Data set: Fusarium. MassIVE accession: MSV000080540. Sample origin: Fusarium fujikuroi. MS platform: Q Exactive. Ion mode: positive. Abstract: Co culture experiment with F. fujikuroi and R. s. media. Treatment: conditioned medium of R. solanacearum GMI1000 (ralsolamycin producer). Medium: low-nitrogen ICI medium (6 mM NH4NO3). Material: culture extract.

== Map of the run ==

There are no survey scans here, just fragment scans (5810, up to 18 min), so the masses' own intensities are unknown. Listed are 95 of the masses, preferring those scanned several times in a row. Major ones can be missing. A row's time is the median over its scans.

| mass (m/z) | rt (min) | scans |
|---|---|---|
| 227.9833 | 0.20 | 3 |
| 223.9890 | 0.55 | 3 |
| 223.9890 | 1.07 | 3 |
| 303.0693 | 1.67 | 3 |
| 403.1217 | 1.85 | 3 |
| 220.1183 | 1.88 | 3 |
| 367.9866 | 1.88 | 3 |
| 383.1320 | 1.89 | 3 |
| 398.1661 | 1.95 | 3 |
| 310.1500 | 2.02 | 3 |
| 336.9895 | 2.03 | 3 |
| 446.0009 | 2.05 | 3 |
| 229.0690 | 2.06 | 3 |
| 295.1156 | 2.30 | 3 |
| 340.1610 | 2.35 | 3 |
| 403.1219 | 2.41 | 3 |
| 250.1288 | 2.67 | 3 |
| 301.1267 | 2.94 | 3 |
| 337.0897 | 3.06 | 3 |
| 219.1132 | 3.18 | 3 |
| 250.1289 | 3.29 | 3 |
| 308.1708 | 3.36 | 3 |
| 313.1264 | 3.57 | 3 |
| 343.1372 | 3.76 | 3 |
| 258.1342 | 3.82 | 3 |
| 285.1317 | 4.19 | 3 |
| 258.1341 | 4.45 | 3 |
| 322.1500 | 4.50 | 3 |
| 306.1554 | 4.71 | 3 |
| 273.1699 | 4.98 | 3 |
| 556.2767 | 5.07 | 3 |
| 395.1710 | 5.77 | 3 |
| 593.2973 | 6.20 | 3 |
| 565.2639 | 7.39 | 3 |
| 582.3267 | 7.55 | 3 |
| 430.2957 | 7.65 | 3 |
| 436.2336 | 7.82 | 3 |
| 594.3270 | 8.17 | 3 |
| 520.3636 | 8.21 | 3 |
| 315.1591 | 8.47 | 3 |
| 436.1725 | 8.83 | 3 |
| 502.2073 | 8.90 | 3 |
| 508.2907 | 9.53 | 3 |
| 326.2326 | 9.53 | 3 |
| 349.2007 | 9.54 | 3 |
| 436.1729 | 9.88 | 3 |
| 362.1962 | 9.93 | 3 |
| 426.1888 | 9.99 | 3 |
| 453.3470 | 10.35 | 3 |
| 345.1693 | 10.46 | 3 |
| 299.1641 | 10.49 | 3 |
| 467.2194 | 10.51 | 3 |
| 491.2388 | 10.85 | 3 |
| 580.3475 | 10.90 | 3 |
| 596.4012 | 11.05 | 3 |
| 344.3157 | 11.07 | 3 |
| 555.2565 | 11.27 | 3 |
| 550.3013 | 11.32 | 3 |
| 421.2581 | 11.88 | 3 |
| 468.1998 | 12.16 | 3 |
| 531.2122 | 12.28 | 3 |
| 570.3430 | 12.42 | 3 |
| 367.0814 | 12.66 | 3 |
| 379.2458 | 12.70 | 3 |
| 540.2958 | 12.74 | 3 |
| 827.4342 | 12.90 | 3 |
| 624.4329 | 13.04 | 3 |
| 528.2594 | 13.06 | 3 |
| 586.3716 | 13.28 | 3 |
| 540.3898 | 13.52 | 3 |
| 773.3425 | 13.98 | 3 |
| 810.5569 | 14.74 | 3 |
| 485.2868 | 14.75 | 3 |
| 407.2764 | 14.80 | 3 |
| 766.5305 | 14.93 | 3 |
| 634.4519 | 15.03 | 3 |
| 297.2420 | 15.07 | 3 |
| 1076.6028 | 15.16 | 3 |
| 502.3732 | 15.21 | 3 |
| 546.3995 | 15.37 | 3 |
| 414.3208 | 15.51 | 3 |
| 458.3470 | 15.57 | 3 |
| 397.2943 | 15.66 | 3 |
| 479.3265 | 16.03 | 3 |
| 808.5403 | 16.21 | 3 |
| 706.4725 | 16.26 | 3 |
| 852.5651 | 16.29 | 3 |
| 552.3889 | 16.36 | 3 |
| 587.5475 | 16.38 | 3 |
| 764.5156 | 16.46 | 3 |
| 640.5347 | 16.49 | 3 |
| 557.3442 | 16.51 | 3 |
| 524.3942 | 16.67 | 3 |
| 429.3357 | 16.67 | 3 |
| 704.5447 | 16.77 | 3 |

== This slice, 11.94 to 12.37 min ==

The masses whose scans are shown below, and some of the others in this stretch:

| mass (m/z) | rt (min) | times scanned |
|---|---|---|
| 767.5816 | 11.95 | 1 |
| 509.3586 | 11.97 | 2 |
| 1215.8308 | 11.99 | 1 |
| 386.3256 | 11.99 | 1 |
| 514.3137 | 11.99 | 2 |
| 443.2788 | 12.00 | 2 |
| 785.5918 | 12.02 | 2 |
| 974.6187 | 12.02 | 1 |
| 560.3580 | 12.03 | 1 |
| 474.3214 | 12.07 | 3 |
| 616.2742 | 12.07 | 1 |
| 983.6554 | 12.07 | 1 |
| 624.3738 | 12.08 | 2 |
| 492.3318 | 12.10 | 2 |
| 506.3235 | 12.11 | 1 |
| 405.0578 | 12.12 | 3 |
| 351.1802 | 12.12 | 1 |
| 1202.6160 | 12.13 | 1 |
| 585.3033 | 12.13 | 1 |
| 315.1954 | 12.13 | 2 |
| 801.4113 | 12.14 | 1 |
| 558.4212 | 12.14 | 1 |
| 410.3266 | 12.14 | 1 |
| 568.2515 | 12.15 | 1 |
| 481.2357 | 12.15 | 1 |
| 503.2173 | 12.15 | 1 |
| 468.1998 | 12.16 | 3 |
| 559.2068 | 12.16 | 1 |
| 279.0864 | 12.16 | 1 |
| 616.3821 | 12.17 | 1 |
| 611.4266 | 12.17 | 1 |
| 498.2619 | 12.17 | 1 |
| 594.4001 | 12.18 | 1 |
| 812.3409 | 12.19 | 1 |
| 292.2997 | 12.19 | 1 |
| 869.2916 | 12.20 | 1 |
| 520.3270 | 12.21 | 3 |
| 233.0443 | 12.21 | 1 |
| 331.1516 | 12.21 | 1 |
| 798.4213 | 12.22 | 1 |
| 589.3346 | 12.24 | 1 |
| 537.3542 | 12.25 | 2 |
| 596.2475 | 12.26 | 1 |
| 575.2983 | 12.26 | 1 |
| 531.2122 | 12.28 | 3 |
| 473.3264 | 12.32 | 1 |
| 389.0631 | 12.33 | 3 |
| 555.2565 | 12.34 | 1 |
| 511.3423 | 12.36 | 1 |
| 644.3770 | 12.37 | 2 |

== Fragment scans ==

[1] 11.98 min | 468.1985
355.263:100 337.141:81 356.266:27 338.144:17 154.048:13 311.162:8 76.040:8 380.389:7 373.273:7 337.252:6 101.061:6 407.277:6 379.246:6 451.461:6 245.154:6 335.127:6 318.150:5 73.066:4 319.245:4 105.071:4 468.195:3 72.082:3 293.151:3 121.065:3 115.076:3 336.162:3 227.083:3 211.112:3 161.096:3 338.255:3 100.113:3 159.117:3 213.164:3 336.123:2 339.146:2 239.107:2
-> Tentative composition C24H31NNaO7+. This scan alone may not settle the call. Much of the strong signal is not assigned to this ion.

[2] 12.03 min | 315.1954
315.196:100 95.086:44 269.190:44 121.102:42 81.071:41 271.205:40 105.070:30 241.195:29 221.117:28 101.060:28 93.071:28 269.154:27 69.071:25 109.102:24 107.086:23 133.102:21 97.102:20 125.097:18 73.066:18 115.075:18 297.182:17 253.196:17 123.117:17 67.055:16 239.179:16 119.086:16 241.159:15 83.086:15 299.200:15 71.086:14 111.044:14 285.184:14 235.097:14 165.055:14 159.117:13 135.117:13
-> The ion is C20H27O3+. Estimated probability 0.99.
Fragment ions: 315.196: C20H27O3+ (precursor); 285.184: C19H25O2+ (loss of CH2O); 271.205: C19H27O+ (loss of CO2); 269.190: C19H25O+ (loss of CH2O2); 269.154: C18H21O2+ (loss of C2H6O); 253.196: C19H25+ (loss of CH2O3); 241.195: C18H25+ (loss of C2H2O3); 241.159: C17H21O+ (loss of C3H6O2); 239.179: C18H23+ (loss of C2H4O3); 221.117: C13H17O3+ (loss of C7H10); 165.055: C9H9O3+ (loss of C11H18); 159.117: C12H15+ (loss of C8H12O3); 135.117: C10H15+ (loss of C10H12O3); 133.102: C10H13+ (loss of C10H14O3); 125.097: C8H13O+ (loss of C12H14O2); 123.117: C9H15+ (loss of C11H12O3); 121.102: C9H13+ (loss of C11H14O3); 119.086: C9H11+ (loss of C11H16O3); 115.075: C6H11O2+; 111.044: C6H7O2+; 109.102: C8H13+; 107.086: C8H11+; 105.070: C8H9+; 101.060: C5H9O2+; 97.102: C7H13+; 95.086: C7H11+; 93.071: C7H9+; 83.086: C6H11+; 81.071: C6H9+; 73.066: C4H9O+; 71.086: C5H11+; 69.071: C5H9+; 67.055: C5H7+

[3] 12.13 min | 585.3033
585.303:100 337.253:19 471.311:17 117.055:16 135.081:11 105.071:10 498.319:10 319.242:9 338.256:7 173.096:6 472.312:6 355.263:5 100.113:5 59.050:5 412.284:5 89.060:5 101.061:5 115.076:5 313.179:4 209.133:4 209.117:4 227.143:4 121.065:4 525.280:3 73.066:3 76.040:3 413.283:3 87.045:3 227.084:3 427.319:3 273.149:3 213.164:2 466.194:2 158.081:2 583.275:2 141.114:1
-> Small ions: 141.114 C6H13N4+, 117.055 C5H9O3+, 115.076 C6H11O2+, 105.071 C8H9+, 101.061 C5H9O2+, 100.113 C6H14N+, 89.060 C4H9O2+, 87.045 C4H7O2+, 76.040 C2H6NO2+, 73.066 C4H9O+. Often a marker: 89.060 (polyethylene glycol unit); isomers are possible.

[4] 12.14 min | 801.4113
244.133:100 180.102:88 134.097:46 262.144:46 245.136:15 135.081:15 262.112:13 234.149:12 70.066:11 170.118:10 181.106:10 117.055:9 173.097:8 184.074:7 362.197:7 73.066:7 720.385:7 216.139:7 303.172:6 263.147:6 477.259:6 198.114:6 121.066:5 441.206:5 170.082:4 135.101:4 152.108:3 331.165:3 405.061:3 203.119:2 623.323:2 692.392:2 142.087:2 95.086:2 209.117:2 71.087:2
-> Small ions: 134.097 C9H12N+, 117.055 C5H9O3+, 73.066 C4H9O+, 70.066 C4H8N+.

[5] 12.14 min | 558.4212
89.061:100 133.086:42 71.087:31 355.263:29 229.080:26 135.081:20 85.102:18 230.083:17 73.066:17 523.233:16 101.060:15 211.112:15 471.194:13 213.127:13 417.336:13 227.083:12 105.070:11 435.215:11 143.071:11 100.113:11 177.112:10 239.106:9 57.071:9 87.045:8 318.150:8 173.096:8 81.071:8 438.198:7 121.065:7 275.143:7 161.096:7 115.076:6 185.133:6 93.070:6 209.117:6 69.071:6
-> Tentative composition C27H60NO10+. Estimated probability 0.82. Likely class: Organooxygen compounds.
Fragment ions: 213.127: C15H17O+; 211.112: C15H15O+; 185.133: C14H17+; 177.112: C8H17O4+; 173.096: C12H13O+; 161.096: C11H13O+; 143.071: C7H11O3+; 133.086: C6H13O3+; 115.076: C6H11O2+; 105.070: C8H9+; 101.060: C5H9O2+; 93.070: C7H9+; 89.061: C4H9O2+; 87.045: C4H7O2+; 85.102: C6H13+; 81.071: C6H9+; 73.066: C4H9O+; 71.087: C5H11+; 69.071: C5H9+; 57.071: C4H9+

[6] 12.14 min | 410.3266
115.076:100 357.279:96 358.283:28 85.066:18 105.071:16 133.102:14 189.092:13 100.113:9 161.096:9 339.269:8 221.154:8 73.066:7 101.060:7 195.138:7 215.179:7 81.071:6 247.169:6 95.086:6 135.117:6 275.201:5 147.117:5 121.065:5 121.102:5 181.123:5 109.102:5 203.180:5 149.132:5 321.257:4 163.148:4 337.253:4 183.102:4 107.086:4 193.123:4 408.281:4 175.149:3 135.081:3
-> Tentatively Deoxycholic acid, CC(CCC(=O)O)C1CCC2C3CCC4CC(O)CCC4(C)C3CC(O)C12C or a related isomer (C24H40O4, [M+NH4]+). Estimated probability 0.51.
Fragment ions: 357.279: C24H37O2+ (loss of 2 H2O + NH3); 339.269: C24H35O+; 321.257: C24H33+; 221.154: C14H21O2+ (loss of C10H23NO2); 215.179: C16H23+; 203.180: C15H23+; 195.138: C12H19O2+; 189.092: C12H13O2+; 181.123: C11H17O2+; 163.148: C12H19+; 161.096: C11H13O+; 149.132: C11H17+; 147.117: C11H15+; 135.117: C10H15+; 133.102: C10H13+; 121.102: C9H13+; 115.076: C6H11O2+; 109.102: C8H13+; 105.071: C8H9+; 101.060: C5H9O2+; 95.086: C7H11+; 85.066: C5H9O+; 81.071: C6H9+; 73.066: C4H9O+

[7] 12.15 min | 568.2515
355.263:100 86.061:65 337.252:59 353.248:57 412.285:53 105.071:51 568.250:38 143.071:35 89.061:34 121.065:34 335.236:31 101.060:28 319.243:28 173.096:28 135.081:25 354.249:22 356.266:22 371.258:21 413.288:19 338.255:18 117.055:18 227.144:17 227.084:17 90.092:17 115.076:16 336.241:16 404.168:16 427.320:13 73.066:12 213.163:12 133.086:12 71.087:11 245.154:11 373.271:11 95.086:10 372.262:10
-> Small ions: 133.086 C6H13O3+, 117.055 C5H9O3+, 105.071 C8H9+, 101.060 C5H9O2+, 95.086 C7H11+, 90.092 C4H12NO+, 89.061 C4H9O2+, 86.061 C4H8NO+, 73.066 C4H9O+, 71.087 C5H11+. Often a marker: 89.061 (polyethylene glycol unit); isomers are possible. Formula candidates: C29H39NNaO9+, score 0.12.

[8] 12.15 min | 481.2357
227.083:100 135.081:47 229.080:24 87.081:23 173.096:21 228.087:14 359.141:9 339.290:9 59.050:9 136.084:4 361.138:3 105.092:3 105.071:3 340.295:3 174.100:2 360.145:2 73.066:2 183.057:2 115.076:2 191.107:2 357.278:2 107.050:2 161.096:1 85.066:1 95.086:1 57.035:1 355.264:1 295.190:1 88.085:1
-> Ion C26H38ClO6+, likely [M+H]+ of C26H37ClO6; structure open. Estimated probability 0.95. Likely class: Benzene and substituted derivatives.
Fragment ions: 227.083: C12H16ClO2+; 173.096: C12H13O+; 87.081: C5H11O+; 59.050: C3H7O+

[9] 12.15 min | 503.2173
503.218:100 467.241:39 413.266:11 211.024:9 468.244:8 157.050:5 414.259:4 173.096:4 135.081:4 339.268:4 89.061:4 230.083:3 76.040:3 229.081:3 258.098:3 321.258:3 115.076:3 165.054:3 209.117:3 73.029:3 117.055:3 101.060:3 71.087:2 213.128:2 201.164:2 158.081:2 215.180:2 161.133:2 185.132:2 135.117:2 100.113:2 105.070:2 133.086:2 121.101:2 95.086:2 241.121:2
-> Appears at about the same time as scan 8, and the two masses fit one molecule, C26H37ClO6, as [M+H]+ there and [M+Na]+ here. Tentatively COCCCCOCC(O)COc1ccc(C(C)(C)c2ccc(OCC(O)CCl)cc2)cc1 or a related isomer (C26H37ClO6, [M+Na]+). Another ion of the same compound would help confirm this. Estimated probability 0.51.
Fragment ions: 503.218: C26H37ClNaO6+ (precursor); 467.241: C26H36NaO6+ (loss of HCl); 215.180: C16H23+; 213.128: C15H17O+; 211.024: C9H7O6+; 209.117: C12H17O3+; 201.164: C15H21+; 185.132: C14H17+; 173.096: C12H13O+; 165.054: C9H9O3+; 161.133: C12H17+; 157.050: C7H9O4+; 135.117: C10H15+; 121.101: C9H13+; 117.055: C5H9O3+; 115.076: C6H11O2+; 105.070: C8H9+; 101.060: C5H9O2+; 95.086: C7H11+; 73.029: C3H5O2+; 71.087: C5H11+

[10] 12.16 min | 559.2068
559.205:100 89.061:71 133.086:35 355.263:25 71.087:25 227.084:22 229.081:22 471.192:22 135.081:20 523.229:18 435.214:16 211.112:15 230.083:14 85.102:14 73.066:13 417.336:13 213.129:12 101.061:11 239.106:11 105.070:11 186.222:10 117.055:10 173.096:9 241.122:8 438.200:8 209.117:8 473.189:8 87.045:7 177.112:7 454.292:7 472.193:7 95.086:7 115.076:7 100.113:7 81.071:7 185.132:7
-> Small ions: 133.086 C6H13O3+, 117.055 C5H9O3+, 115.076 C6H11O2+, 105.070 C8H9+, 101.061 C5H9O2+, 100.113 C6H14N+, 95.086 C7H11+, 89.061 C4H9O2+, 87.045 C4H7O2+, 85.102 C6H13+, 81.071 C6H9+, 71.087 C5H11+. Often a marker: 133.086 (polyethylene glycol unit), 89.061 (polyethylene glycol unit); isomers are possible.

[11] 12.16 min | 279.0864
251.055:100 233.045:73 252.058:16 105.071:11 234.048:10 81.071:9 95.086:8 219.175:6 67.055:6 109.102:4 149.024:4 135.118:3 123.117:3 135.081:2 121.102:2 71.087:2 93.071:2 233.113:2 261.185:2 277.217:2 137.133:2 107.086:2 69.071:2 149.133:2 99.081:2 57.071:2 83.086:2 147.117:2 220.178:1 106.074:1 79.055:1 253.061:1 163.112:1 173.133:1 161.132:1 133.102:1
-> Ion C14H15O6+, likely [M+H]+ of C14H14O6; structure open. Estimated probability 0.99.
Fragment ions: 251.055: C12H11O6+ (loss of C2H4); 233.045: C12H9O5+ (loss of C2H6O); 105.071: C8H9+ (loss of C6H6O6); 95.086: C7H11+ (loss of C7H4O6); 81.071: C6H9+ (loss of C8H6O6); 67.055: C5H7+

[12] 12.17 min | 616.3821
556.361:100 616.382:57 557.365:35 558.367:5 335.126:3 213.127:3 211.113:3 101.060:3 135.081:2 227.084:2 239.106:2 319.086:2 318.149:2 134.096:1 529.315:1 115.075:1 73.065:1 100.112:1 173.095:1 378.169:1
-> Tentative composition C33H55NNaO8+. Estimated probability 0.51.
Fragment ions: 616.382: C33H55NNaO8+ (precursor); 556.361: C31H51NNaO6+ (loss of C2H4O2)

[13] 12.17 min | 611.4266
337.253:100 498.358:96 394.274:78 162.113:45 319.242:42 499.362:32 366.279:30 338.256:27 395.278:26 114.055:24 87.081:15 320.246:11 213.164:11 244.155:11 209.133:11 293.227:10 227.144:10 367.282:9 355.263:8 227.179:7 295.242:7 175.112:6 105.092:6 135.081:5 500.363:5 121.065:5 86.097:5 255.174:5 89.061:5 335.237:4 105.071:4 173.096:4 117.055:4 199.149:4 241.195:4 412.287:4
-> Small ions: 114.055 C5H8NO2+, 105.092 C5H13O2+, 87.081 C5H11O+, 86.097 C5H12N+.

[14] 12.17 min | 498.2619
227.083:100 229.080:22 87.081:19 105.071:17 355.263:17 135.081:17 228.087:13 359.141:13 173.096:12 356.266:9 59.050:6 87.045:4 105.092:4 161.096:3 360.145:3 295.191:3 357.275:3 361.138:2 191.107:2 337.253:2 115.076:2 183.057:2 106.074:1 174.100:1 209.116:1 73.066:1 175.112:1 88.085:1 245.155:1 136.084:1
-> Elutes with scan 9, and the two masses fit one molecule, C26H37ClO6, as [M+Na]+ there and [M+NH4]+ here. Tentatively COCCCCOCC(O)COc1ccc(C(C)(C)c2ccc(OCC(O)CCl)cc2)cc1 or a related isomer (C26H37ClO6, [M+NH4]+). Estimated probability 0.52. Likely class: Benzene and substituted derivatives.
Fragment ions: 355.263: C24H35O2+ (loss of C2H6ClNO4); 227.083: C12H16ClO2+; 173.096: C12H13O+; 105.071: C8H9+; 87.081: C5H11O+; 87.045: C4H7O2+; 59.050: C3H7O+

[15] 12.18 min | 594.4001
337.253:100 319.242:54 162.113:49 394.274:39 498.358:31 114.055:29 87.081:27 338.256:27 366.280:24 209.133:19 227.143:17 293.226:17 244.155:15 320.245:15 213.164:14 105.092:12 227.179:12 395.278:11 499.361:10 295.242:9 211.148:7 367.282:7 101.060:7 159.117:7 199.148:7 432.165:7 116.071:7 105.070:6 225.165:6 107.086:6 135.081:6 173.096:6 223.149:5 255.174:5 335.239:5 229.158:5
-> Small ions: 159.117 C12H15+, 116.071 C5H10NO2+, 114.055 C5H8NO2+, 107.086 C8H11+, 105.092 C5H13O2+, 105.070 C8H9+, 101.060 C5H9O2+, 87.081 C5H11O+.

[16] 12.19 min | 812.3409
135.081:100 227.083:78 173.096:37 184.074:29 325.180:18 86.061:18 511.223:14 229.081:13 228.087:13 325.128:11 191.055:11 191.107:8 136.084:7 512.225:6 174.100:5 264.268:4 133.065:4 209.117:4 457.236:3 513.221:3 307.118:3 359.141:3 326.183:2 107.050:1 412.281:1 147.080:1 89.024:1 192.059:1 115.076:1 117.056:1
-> Small ions: 86.061 C4H8NO+.

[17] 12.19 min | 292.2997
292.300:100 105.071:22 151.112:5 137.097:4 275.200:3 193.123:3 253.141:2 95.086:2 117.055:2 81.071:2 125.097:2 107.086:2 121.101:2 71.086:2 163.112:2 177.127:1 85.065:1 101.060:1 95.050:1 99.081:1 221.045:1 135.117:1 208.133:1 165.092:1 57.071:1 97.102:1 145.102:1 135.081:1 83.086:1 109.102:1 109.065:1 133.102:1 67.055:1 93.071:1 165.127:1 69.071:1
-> Small ions: 135.117 C10H15+, 121.101 C9H13+, 107.086 C8H11+, 97.102 C7H13+, 95.086 C7H11+, 85.065 C5H9O+, 81.071 C6H9+, 71.086 C5H11+, 57.071 C4H9+. Formula candidates: C20H38N+, score 0.41.

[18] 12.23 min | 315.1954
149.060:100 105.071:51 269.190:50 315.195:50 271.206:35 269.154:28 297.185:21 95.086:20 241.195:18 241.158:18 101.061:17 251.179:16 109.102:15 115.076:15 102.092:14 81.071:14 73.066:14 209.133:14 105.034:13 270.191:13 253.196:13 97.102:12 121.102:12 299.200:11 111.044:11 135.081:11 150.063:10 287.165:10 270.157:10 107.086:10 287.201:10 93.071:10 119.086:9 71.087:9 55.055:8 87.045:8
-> The ion is C20H27O3+. Estimated probability 0.99.
Fragment ions: 315.195: C20H27O3+ (precursor); 297.185: C20H25O2+ (loss of H2O); 287.201: C19H27O2+ (loss of CO); 287.165: C18H23O3+ (loss of C2H4); 271.206: C19H27O+ (loss of CO2); 269.190: C19H25O+ (loss of CH2O2); 269.154: C18H21O2+ (loss of C2H6O); 253.196: C19H25+ (loss of CH2O3); 251.179: C19H23+ (loss of CH2O2 + H2O); 241.195: C18H25+ (loss of C2H2O3); 241.158: C17H21O+ (loss of C3H6O2); 209.133: C16H17+ (loss of C4H10O3); 149.060: C9H9O2+ (loss of C11H18O); 121.102: C9H13+ (loss of C11H14O3); 119.086: C9H11+ (loss of C11H16O3); 115.076: C6H11O2+; 111.044: C6H7O2+; 109.102: C8H13+; 107.086: C8H11+; 105.071: C8H9+; 105.034: C7H5O+; 101.061: C5H9O2+; 97.102: C7H13+; 95.086: C7H11+; 93.071: C7H9+; 87.045: C4H7O2+; 81.071: C6H9+; 73.066: C4H9O+; 71.087: C5H11+; 55.055: C4H7+

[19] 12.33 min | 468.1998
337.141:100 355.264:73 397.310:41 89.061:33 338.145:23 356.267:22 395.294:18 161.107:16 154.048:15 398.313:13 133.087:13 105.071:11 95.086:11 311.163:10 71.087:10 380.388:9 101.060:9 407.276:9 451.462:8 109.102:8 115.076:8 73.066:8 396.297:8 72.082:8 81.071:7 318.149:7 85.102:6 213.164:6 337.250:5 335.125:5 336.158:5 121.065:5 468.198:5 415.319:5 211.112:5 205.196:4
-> Tentative composition C24H31NNaO7+. This scan alone may not settle the call. Much of the strong signal is not assigned to this ion.

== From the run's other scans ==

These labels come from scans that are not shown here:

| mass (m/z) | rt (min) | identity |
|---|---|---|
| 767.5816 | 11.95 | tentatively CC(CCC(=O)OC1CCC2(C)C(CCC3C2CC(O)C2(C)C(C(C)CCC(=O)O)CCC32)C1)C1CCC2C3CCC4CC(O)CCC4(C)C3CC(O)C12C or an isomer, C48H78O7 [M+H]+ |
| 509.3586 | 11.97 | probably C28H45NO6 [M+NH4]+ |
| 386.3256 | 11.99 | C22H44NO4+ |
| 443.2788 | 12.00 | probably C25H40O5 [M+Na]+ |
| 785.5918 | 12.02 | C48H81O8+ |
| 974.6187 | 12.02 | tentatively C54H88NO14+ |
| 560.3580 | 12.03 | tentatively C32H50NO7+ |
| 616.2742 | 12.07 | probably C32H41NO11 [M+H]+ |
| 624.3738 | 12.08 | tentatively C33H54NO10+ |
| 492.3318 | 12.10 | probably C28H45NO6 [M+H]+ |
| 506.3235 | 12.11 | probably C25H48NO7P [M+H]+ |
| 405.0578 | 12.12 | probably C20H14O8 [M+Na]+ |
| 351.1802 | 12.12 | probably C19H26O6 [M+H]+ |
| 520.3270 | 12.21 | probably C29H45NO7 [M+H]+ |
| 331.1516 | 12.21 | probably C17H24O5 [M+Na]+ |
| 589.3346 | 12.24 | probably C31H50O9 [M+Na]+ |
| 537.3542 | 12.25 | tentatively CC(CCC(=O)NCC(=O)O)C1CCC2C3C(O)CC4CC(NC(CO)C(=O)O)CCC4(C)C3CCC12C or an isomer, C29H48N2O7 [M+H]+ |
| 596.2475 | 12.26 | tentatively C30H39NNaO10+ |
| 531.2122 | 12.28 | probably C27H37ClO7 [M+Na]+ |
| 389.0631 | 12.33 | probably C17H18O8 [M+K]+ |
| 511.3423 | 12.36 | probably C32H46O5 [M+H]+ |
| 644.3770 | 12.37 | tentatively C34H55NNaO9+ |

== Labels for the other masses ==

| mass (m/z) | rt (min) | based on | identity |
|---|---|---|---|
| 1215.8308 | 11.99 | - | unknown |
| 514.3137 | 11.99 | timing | probably [M+Na]+ of the molecule that gives 509.3586 (C28H45NO6) |
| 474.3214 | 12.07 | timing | probably [M+H-H2O]+ of the molecule that gives 492.3318 (C28H45NO6) |
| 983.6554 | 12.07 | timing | probably [2M+H]+ of the molecule that gives 492.3318 (C28H45NO6) |
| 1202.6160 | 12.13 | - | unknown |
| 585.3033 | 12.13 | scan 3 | unknown |
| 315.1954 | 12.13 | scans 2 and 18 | C20H27O3+ |
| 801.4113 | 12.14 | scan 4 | unknown |
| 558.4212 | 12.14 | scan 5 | tentatively C27H60NO10+ |
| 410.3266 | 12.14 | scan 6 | tentatively Deoxycholic acid or an isomer, C24H40O4 [M+NH4]+ |
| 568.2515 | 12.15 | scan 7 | unknown |
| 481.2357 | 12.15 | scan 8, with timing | probably [M+H]+ of the molecule that gives 498.2619 (C26H37ClO6) |
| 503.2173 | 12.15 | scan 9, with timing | probably [M+Na]+ of the molecule that gives 498.2619 (C26H37ClO6) |
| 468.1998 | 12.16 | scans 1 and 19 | tentatively C24H31NNaO7+ (the spectrum may be mixed) |
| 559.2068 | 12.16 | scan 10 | unknown |
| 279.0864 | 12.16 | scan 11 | probably C14H14O6 [M+H]+ |
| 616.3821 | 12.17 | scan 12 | tentatively C33H55NNaO8+ |
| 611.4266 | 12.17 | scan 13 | unknown |
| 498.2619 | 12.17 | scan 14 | tentatively COCCCCOCC(O)COc1ccc(C(C)(C)c2ccc(OCC(O)CCl)cc2)cc1 or an isomer, C26H37ClO6 [M+NH4]+ |
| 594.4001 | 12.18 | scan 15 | unknown |
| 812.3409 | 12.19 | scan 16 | unknown |
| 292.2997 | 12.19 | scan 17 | unknown |
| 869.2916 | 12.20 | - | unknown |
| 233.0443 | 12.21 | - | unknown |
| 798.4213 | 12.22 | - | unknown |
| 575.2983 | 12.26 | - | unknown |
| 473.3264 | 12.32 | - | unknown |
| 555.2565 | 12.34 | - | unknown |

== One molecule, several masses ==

- At 11.97 min, 2 masses probably come from one molecule, C28H45NO6: 509.3586 [M+NH4]+ and 514.3137 [M+Na]+.
- At 12.10 min, 3 masses probably come from one molecule, C28H45NO6: 492.3318 [M+H]+, 474.3214 [M+H-H2O]+ and 983.6554 [2M+H]+.
- At 12.17 min, 3 masses probably come from one molecule, tentatively COCCCCOCC(O)COc1ccc(C(C)(C)c2ccc(OCC(O)CCl)cc2)cc1 or an isomer (C26H37ClO6): 498.2619 [M+NH4]+, 481.2357 [M+H]+ and 503.2173 [M+Na]+.